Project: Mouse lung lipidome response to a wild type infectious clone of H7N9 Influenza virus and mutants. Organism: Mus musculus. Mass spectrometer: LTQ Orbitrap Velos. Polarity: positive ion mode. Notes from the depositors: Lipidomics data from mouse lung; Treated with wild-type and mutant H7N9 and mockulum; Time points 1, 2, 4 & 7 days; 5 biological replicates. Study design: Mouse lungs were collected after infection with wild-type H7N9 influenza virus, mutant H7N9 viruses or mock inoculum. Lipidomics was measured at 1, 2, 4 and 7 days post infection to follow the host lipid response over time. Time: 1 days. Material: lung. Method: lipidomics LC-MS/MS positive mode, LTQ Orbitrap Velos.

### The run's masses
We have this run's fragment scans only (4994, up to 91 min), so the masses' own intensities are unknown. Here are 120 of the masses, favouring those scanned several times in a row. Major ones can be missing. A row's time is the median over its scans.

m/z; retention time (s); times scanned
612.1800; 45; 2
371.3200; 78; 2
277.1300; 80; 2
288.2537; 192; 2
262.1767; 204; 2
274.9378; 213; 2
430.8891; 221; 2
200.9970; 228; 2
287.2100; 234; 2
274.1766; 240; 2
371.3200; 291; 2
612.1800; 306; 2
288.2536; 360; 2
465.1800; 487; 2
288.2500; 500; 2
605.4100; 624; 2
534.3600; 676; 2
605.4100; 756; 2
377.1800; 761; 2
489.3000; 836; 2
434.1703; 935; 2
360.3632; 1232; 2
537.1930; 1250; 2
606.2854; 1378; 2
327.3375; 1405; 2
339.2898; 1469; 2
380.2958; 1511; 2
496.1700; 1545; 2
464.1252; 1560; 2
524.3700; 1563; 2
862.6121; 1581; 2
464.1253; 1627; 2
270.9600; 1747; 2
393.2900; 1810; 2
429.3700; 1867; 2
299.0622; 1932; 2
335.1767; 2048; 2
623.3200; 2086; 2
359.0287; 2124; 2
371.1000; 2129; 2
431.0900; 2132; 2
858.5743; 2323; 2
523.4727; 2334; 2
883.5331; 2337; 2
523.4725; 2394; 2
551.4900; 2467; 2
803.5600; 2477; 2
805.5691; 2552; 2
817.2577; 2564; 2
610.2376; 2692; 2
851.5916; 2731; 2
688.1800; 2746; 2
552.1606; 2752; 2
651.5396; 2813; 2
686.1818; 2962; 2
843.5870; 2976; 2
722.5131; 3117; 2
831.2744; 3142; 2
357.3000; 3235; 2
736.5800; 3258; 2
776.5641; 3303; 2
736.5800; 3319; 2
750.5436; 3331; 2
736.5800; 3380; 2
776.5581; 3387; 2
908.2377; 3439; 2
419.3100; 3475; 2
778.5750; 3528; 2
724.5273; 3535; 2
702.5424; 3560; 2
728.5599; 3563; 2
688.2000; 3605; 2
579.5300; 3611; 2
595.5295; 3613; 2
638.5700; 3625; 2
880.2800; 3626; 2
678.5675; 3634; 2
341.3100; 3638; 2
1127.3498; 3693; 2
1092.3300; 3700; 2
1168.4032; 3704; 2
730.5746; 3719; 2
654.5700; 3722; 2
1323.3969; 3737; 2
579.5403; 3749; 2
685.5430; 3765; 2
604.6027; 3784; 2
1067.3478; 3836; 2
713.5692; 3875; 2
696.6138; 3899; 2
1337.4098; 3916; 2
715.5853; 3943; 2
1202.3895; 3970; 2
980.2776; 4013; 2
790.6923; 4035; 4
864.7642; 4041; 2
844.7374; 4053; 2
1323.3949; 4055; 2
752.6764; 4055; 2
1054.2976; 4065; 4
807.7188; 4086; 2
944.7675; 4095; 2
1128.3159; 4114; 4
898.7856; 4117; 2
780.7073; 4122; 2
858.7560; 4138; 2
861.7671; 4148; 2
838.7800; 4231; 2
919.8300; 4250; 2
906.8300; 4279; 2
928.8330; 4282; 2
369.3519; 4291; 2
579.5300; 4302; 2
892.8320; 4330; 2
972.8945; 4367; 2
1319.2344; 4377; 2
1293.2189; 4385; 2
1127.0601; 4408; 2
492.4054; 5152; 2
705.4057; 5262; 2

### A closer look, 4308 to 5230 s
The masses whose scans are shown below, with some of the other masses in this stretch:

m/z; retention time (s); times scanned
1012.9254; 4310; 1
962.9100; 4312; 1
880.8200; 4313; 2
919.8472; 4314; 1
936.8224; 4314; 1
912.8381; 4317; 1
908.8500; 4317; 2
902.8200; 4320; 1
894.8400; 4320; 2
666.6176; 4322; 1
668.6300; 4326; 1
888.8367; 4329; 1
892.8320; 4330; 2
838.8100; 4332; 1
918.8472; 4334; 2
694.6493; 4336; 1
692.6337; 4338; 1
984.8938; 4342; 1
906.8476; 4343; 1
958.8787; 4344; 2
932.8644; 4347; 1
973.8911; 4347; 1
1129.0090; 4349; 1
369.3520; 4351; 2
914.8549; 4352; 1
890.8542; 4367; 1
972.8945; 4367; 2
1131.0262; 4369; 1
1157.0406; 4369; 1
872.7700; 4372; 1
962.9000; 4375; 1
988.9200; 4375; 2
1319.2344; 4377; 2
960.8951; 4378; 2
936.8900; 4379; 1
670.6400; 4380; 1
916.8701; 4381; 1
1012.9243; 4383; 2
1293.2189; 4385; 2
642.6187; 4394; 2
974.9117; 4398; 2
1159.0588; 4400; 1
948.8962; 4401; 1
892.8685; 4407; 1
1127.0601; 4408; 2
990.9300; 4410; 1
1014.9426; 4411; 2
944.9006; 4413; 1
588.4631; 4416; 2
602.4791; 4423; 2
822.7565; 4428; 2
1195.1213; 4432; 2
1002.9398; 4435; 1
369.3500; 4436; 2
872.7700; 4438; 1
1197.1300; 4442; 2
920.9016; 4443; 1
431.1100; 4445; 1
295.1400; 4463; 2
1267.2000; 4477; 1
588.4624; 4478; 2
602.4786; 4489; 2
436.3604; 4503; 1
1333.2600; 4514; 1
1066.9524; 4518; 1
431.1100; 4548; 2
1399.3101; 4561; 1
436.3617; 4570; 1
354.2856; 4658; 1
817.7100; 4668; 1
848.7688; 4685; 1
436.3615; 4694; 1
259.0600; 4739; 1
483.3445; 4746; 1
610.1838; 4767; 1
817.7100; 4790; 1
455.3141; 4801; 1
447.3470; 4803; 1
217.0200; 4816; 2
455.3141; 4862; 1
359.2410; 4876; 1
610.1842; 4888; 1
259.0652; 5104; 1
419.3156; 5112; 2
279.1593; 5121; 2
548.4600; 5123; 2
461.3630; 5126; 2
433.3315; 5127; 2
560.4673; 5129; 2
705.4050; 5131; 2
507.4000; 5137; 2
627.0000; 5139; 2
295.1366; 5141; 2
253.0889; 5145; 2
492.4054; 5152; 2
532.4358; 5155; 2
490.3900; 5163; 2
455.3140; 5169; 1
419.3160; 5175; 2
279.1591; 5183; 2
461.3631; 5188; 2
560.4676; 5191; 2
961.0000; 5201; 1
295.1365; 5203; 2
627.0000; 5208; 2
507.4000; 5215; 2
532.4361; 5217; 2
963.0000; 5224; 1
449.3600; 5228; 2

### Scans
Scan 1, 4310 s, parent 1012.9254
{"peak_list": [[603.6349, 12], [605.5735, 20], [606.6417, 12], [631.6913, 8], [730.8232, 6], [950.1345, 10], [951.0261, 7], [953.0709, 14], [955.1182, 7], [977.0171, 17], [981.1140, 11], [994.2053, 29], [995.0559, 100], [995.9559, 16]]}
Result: Best ion formula, uncertain: C65H122NO6+.

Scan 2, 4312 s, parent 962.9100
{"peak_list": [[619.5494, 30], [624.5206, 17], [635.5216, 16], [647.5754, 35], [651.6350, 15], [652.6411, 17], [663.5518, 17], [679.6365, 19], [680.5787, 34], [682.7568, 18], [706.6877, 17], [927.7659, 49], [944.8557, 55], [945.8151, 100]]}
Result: Best ion formula, uncertain: C61H120NO6+.

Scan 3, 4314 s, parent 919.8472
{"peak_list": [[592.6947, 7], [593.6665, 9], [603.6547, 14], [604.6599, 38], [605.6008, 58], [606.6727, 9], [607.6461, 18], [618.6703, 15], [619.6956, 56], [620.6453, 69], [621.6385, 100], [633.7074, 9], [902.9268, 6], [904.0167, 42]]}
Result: Best ion formula, uncertain: C58H112NO6+. The selected precursor is its M+1 isotope peak.

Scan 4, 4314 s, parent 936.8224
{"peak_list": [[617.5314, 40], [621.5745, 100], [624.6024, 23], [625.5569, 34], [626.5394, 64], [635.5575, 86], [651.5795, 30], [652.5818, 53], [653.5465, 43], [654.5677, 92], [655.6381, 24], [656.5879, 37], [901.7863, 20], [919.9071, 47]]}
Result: Best ion formula, uncertain: C57H110NO8+.

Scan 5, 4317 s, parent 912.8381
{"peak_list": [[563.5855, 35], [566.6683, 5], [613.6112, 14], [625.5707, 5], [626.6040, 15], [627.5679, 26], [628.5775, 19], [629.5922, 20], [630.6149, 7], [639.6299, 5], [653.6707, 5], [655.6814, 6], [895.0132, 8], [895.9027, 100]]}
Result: Best ion formula, uncertain: C59H110NO5+. A better scan would help confirm this.

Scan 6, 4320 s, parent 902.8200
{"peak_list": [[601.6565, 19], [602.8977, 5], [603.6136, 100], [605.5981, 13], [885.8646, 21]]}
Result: Best ion formula, uncertain: C57H108NO6+.

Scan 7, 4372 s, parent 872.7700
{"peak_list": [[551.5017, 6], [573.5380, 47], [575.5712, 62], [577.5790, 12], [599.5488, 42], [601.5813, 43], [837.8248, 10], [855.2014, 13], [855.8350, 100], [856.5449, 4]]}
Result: Best ion formula, uncertain: C55H102NO6+.

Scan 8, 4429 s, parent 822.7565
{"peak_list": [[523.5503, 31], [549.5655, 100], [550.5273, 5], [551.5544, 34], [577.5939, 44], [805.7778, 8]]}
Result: Composition C51H100NO6+; not identified further. A better scan would help confirm this.

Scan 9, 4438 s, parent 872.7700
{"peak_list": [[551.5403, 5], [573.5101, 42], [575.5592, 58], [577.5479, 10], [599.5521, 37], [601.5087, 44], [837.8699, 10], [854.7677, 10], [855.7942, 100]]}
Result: Best ion formula, uncertain: C55H102NO6+.

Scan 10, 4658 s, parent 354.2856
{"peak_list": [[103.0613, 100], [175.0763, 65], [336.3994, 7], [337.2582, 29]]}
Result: No confident match or formula.

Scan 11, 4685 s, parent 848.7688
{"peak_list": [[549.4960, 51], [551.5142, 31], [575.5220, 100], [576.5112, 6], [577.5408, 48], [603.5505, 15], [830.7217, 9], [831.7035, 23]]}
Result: Best ion formula, uncertain: C53H102NO6+.

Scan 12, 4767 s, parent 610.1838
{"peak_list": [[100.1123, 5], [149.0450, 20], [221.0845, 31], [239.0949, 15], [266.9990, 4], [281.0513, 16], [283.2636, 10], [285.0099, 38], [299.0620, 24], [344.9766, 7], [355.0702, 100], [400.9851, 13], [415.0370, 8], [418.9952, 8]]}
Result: Low-mass fragments fit 149.0450 C5H9O5+, 100.1123 C6H14N+.

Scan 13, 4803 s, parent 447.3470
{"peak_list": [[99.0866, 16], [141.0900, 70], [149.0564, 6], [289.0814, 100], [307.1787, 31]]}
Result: Best ion formula, uncertain: C28H47O4+. A better scan would help confirm this. Much of the strong signal is not assigned to this ion.

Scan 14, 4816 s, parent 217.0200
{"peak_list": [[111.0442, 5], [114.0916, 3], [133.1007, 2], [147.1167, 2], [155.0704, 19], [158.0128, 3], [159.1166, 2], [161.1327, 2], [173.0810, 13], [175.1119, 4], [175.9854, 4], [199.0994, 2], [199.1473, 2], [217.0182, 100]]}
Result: No confident match or formula.

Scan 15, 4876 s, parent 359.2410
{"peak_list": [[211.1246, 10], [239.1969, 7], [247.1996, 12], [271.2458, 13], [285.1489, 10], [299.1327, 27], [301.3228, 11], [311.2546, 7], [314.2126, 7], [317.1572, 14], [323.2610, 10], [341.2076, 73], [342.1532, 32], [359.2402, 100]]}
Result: No annotation.

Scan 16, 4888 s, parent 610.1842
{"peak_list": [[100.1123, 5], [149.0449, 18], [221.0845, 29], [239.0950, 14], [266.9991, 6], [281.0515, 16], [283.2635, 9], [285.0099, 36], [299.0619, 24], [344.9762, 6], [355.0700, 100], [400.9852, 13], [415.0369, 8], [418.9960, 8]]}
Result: Low-mass fragments fit 149.0449 C5H9O5+, 100.1123 C6H14N+.

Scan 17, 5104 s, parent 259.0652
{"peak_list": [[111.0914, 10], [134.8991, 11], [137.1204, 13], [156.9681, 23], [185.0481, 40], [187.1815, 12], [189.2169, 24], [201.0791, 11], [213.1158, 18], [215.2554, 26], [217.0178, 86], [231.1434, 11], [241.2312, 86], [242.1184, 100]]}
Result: Neutral losses: C3H6 to 217.0178.

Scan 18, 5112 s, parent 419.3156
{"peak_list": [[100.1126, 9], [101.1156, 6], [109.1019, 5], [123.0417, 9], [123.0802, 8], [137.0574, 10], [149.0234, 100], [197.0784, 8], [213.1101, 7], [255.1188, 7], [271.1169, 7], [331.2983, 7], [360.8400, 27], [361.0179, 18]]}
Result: [M+H]+ of C26H42O4; a weak lead is Diisononyl phthalate, CC(C)CCCCCCOC(=O)c1ccccc1C(=O)OCCCCCCC(C)C or something close to it.
Assigned peaks:
- 109.1019 C8H13+
- 123.0802 C8H11O+
- 149.0234 C8H5O3+
Structure candidates for C26H42O4 [M+H]+, most likely first:
- Diisononyl phthalate, CC(C)CCCCCCOC(=O)c1ccccc1C(=O)OCCCCCCC(C)C (50%)
- none of these (50%)

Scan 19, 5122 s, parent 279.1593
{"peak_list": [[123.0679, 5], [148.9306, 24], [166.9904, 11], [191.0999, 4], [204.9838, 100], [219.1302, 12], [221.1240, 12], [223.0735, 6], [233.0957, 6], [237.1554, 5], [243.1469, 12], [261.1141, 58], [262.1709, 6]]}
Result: Composition C16H23O4+; not identified further. A better scan would help confirm this. Much of the strong signal is not assigned to this ion.

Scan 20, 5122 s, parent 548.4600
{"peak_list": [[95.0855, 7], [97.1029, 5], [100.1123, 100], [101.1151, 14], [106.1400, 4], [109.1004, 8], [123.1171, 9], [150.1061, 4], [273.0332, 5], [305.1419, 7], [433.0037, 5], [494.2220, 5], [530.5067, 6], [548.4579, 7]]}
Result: Low-mass fragments fit 123.1171 C9H15+, 100.1123 C6H14N+, 95.0855 C7H11+.

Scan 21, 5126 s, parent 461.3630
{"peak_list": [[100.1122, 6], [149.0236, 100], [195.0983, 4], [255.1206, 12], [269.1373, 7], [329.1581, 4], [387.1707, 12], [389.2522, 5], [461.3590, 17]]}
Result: Ion C29H49O4+, likely [M+H]+ of C29H48O4; structure open. Likely class: Benzene and substituted derivatives. A better scan would help confirm this.
Assigned peaks:
- 149.0236 C8H5O3+
- 461.3590 C29H49O4+ precursor
Structure candidates for C29H48O4 [M+H]+, most likely first:
- 1-O-decyl 2-O-undecyl benzene-1,2-dicarboxylate, CCCCCCCCCCCOC(=O)c1ccccc1C(=O)OCCCCCCCCCC (13%)
- 2-henicosoxycarbonylbenzoic acid, CCCCCCCCCCCCCCCCCCCCCOC(=O)c1ccccc1C(=O)O (8%)
- none of these (79%)

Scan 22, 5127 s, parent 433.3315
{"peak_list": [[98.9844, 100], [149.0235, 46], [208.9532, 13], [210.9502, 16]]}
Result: Best ion formula, uncertain: C27H45O4+. Much of the strong signal is not assigned to this ion.

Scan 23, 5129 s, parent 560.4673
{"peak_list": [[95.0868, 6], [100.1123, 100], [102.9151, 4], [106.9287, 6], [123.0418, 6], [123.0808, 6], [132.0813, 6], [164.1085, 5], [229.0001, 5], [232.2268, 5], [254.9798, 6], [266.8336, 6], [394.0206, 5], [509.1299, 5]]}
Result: Best ion formula, uncertain: C35H62NO4+. A better scan would help confirm this.
Assigned peaks:
- 100.1123 C6H14N+
- 123.0808 C8H11O+
- 132.0813 C9H10N+
- 232.2268 C13H30NO2+

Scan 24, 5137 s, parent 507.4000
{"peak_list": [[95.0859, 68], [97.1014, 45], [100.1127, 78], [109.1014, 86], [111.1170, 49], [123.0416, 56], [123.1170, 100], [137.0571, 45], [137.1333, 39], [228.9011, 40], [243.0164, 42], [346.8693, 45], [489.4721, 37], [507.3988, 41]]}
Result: Low-mass fragments fit 137.1333 C10H17+, 123.1170 C9H15+, 111.1170 C8H15+, 109.1014 C8H13+, 100.1127 C6H14N+, 97.1014 C7H13+, 95.0859 C7H11+. Candidate ion formulas, none certain: C26H55N2O7+, score 0.11.

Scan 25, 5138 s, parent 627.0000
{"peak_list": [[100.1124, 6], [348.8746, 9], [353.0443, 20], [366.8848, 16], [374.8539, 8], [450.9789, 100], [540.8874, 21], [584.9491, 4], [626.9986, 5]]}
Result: Likely inorganic or metal-containing ion.

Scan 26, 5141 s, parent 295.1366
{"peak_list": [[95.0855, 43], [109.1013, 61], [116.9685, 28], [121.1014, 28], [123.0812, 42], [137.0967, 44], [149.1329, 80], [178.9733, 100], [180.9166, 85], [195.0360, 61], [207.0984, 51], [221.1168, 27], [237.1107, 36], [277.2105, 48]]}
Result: Likely siloxane background ion. A better scan would help confirm this.

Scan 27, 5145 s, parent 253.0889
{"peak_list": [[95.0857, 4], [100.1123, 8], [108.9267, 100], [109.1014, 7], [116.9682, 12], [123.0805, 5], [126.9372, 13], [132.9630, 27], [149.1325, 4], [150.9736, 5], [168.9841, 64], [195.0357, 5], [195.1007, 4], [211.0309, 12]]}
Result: Low-mass fragments fit 123.0805 C8H11O+, 109.1014 C8H13+.

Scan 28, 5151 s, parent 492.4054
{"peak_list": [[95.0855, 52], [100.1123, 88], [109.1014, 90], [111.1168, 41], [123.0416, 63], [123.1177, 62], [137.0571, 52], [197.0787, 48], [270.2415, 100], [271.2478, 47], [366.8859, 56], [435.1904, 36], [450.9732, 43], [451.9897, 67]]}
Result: Best ion formula, uncertain: C30H54NO4+. Much of the strong signal is not assigned to this ion.

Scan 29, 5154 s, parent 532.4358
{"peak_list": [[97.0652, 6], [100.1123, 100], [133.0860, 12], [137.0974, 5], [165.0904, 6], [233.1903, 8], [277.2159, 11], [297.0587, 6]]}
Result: Best ion formula, uncertain: C33H58NO4+. A better scan would help confirm this.
Assigned peaks:
- 97.0652 C6H9O+
- 100.1123 C6H14N+
- 165.0904 C10H13O2+
- 233.1903 C16H25O+
- 277.2159 C18H29O2+

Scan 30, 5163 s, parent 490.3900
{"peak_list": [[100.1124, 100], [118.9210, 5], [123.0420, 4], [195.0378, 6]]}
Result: Best ion formula, uncertain: C30H52NO4+. A better scan would help confirm this.
Assigned peaks:
- 100.1124 C6H14N+

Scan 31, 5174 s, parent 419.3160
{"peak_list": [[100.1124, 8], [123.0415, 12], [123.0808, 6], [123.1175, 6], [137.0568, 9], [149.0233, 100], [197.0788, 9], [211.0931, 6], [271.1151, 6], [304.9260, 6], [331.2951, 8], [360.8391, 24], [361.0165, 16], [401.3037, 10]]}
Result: [M+H]+ of C26H42O4; a weak lead is Diisononyl phthalate, CC(C)CCCCCCOC(=O)c1ccccc1C(=O)OCCCCCCC(C)C or something close to it.
Assigned peaks:
- 123.0808 C8H11O+
- 123.1175 C9H15+
- 149.0233 C8H5O3+
Structure candidates for C26H42O4 [M+H]+, most likely first:
- Diisononyl phthalate, CC(C)CCCCCCOC(=O)c1ccccc1C(=O)OCCCCCCC(C)C (50%)
- none of these (50%)

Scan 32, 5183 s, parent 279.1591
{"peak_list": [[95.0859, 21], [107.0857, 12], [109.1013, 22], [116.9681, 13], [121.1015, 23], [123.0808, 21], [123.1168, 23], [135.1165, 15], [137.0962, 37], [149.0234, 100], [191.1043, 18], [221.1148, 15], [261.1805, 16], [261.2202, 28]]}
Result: [M+H]+ of C16H22O4; a weak lead is Dibutyl phthalate, CCCCOC(=O)c1ccccc1C(=O)OCCCC or something close to it. Likely class: Benzene and substituted derivatives.
Assigned peaks:
- 95.0859 C7H11+ (C9H12O4 lost)
- 107.0857 C8H11+ (C8H12O4 lost)
- 109.1013 C8H13+ (C8H10O4 lost)
- 121.1015 C9H13+ (C7H10O4 lost)
- 123.0808 C8H11O+ (C8H12O3 lost)
- 123.1168 C9H15+ (C7H8O4 lost)
- 135.1165 C10H15+ (C6H8O4 lost)
- 137.0962 C9H13O+ (C7H10O3 lost)
- 149.0234 C8H5O3+ (C8H18O lost)
Structure candidates for C16H22O4 [M+H]+, most likely first:
- Dibutyl phthalate, CCCCOC(=O)c1ccccc1C(=O)OCCCC (7%)
- Octyl hydrogen phthalate, CCCCCCCCOC(=O)c1ccccc1C(=O)O (4%)
- none of these (89%)

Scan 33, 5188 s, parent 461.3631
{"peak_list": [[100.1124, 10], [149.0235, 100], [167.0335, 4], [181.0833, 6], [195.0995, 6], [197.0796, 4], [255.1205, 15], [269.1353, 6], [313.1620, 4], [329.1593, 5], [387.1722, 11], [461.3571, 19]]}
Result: Ion C29H49O4+, likely [M+H]+ of C29H48O4; structure open. Likely class: Benzene and substituted derivatives. A better scan would help confirm this.
Assigned peaks:
- 149.0235 C8H5O3+
- 167.0335 C8H7O4+
Structure candidates for C29H48O4 [M+H]+, most likely first:
- 1-O-decyl 2-O-undecyl benzene-1,2-dicarboxylate, CCCCCCCCCCCOC(=O)c1ccccc1C(=O)OCCCCCCCCCC (13%)
- 2-henicosoxycarbonylbenzoic acid, CCCCCCCCCCCCCCCCCCCCCOC(=O)c1ccccc1C(=O)O (8%)
- none of these (79%)

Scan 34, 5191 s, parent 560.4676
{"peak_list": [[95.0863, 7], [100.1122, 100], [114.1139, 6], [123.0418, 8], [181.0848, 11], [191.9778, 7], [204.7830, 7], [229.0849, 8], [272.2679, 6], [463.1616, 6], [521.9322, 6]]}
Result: Composition C35H62NO4+; not identified further. A better scan would help confirm this.
Assigned peaks:
- 95.0863 C7H11+
- 100.1122 C6H14N+

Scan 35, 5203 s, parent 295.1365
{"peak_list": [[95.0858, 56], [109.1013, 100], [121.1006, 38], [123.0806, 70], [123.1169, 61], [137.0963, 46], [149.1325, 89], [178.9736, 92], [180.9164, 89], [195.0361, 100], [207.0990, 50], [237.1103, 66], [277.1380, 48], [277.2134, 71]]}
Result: Likely siloxane background ion. A better scan would help confirm this.

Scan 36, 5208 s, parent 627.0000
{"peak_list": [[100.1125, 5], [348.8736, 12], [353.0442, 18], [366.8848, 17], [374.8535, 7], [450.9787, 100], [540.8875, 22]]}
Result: Likely inorganic or metal-containing ion.

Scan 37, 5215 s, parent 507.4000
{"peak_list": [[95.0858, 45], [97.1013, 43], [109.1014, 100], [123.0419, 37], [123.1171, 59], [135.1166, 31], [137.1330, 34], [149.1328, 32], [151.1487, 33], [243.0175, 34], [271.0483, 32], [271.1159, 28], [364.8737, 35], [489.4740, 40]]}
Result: Low-mass fragments fit 151.1487 C11H19+, 149.1328 C11H17+, 137.1330 C10H17+, 135.1166 C10H15+, 123.1171 C9H15+, 109.1014 C8H13+, 97.1013 C7H13+, 95.0858 C7H11+.

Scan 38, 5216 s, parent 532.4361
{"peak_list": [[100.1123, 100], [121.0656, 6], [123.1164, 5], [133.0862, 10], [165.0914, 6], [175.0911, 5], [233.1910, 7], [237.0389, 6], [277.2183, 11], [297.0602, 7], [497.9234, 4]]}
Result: Best ion formula, uncertain: C33H58NO4+. A better scan would help confirm this.
Assigned peaks:
- 100.1123 C6H14N+
- 121.0656 C8H9O+
- 123.1164 C9H15+
- 165.0914 C10H13O2+
- 233.1910 C16H25O+

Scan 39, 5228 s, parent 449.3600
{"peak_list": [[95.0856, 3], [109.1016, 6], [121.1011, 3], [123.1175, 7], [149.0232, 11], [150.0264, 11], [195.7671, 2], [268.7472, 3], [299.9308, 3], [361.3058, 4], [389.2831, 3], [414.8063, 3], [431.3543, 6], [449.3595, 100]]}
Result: Low-mass fragments fit 123.1175 C9H15+, 121.1011 C9H13+, 109.1016 C8H13+, 95.0856 C7H11+.

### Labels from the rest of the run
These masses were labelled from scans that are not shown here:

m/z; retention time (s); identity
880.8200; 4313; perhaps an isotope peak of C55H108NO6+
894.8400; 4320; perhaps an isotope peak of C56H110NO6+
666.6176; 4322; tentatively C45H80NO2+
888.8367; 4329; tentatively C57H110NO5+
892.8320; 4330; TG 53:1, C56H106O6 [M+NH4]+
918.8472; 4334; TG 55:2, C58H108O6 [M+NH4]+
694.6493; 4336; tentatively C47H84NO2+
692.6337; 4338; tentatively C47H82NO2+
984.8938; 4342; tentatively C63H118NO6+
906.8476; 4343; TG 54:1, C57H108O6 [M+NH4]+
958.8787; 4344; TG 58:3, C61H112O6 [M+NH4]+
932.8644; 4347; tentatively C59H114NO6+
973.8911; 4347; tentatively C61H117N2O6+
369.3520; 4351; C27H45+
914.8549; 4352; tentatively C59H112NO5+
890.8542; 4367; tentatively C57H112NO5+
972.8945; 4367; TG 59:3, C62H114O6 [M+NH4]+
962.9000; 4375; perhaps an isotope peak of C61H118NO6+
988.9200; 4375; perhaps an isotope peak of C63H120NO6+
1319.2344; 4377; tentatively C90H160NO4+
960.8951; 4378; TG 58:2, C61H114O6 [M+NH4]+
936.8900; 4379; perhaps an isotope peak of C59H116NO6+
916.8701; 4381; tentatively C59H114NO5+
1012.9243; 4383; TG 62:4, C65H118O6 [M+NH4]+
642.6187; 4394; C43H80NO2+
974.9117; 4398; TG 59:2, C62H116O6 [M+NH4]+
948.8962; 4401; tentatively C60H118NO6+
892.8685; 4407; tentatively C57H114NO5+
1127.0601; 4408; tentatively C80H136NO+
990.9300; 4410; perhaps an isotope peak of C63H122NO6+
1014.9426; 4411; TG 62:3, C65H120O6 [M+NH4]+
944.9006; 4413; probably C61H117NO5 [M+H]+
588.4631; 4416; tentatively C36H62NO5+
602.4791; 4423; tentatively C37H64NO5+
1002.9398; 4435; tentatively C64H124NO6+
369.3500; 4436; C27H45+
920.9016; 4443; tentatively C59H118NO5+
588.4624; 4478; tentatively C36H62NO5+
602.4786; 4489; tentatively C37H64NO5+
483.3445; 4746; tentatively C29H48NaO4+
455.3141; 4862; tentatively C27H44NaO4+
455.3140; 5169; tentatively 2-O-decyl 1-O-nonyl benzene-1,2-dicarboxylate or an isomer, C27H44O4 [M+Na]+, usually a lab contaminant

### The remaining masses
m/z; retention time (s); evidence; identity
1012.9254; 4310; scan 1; tentatively C65H122NO6+
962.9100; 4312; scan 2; tentatively C61H120NO6+
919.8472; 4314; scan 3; perhaps an isotope peak of C58H112NO6+
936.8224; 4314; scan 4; tentatively C57H110NO8+
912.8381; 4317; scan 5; tentatively C59H110NO5+
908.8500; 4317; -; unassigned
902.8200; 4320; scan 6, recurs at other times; tentatively C57H108NO6+ (perhaps background, or a peak's tail)
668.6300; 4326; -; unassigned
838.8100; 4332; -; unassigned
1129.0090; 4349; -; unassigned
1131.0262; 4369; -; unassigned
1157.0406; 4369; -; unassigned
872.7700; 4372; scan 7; tentatively C55H102NO6+
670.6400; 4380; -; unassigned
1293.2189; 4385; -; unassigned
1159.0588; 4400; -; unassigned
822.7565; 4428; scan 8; probably C51H100NO6+
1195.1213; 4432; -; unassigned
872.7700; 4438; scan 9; tentatively C55H102NO6+
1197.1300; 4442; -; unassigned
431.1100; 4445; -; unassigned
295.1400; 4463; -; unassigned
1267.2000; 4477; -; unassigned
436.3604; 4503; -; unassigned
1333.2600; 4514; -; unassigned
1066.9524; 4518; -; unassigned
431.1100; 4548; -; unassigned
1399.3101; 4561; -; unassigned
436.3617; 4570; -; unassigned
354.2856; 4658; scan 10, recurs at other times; unassigned (perhaps background, or a peak's tail)
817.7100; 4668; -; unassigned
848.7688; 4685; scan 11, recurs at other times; tentatively C53H102NO6+ (perhaps background, or a peak's tail)
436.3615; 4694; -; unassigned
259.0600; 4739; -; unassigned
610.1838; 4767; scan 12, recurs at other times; unassigned (perhaps background, or a peak's tail)
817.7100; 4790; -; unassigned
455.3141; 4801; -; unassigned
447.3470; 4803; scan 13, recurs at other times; tentatively C28H47O4+ (the spectrum may be mixed) (perhaps background, or a peak's tail)
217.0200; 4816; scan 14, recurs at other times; unassigned (perhaps background, or a peak's tail)
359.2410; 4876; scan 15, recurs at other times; unassigned (perhaps background, or a peak's tail)
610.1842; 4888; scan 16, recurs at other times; unassigned (perhaps background, or a peak's tail)
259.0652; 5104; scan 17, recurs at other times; unassigned (perhaps background, or a peak's tail)
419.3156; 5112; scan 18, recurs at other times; tentatively Diisononyl phthalate or an isomer, C26H42O4 [M+H]+, usually a lab contaminant (perhaps background, or a peak's tail)
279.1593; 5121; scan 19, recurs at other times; probably C16H23O4+ (the spectrum may be mixed) (perhaps background, or a peak's tail)
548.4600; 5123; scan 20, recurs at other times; unassigned (perhaps background, or a peak's tail)
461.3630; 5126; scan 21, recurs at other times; probably C29H48O4 [M+H]+ (perhaps background, or a peak's tail)
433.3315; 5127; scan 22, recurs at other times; tentatively C27H45O4+ (the spectrum may be mixed) (perhaps background, or a peak's tail)
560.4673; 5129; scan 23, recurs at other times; tentatively C35H62NO4+ (perhaps background, or a peak's tail)
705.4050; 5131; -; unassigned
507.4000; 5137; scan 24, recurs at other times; unassigned (perhaps background, or a peak's tail)
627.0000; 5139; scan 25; probably an inorganic or metal-containing ion
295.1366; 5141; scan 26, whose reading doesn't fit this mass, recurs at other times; unassigned (perhaps background, or a peak's tail)
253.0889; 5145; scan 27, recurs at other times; unassigned (perhaps background, or a peak's tail)
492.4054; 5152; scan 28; tentatively C30H54NO4+ (the spectrum may be mixed)
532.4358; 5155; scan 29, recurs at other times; tentatively C33H58NO4+ (perhaps background, or a peak's tail)
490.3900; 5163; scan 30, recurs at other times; tentatively C30H52NO4+ (perhaps background, or a peak's tail)
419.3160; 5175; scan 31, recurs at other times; tentatively Diisononyl phthalate or an isomer, C26H42O4 [M+H]+, usually a lab contaminant (perhaps background, or a peak's tail)
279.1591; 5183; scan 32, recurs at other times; tentatively Dibutyl phthalate or an isomer, C16H22O4 [M+H]+, usually a lab contaminant (perhaps background, or a peak's tail)
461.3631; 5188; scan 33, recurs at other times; probably C29H48O4 [M+H]+ (perhaps background, or a peak's tail)
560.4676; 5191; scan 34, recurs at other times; probably C35H62NO4+ (perhaps background, or a peak's tail)
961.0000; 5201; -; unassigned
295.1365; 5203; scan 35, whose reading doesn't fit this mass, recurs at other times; unassigned (perhaps background, or a peak's tail)
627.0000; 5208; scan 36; probably an inorganic or metal-containing ion
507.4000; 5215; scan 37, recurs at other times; unassigned (perhaps background, or a peak's tail)
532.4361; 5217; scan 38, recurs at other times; tentatively C33H58NO4+ (perhaps background, or a peak's tail)
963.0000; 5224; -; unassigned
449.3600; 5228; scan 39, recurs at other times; unassigned (perhaps background, or a peak's tail)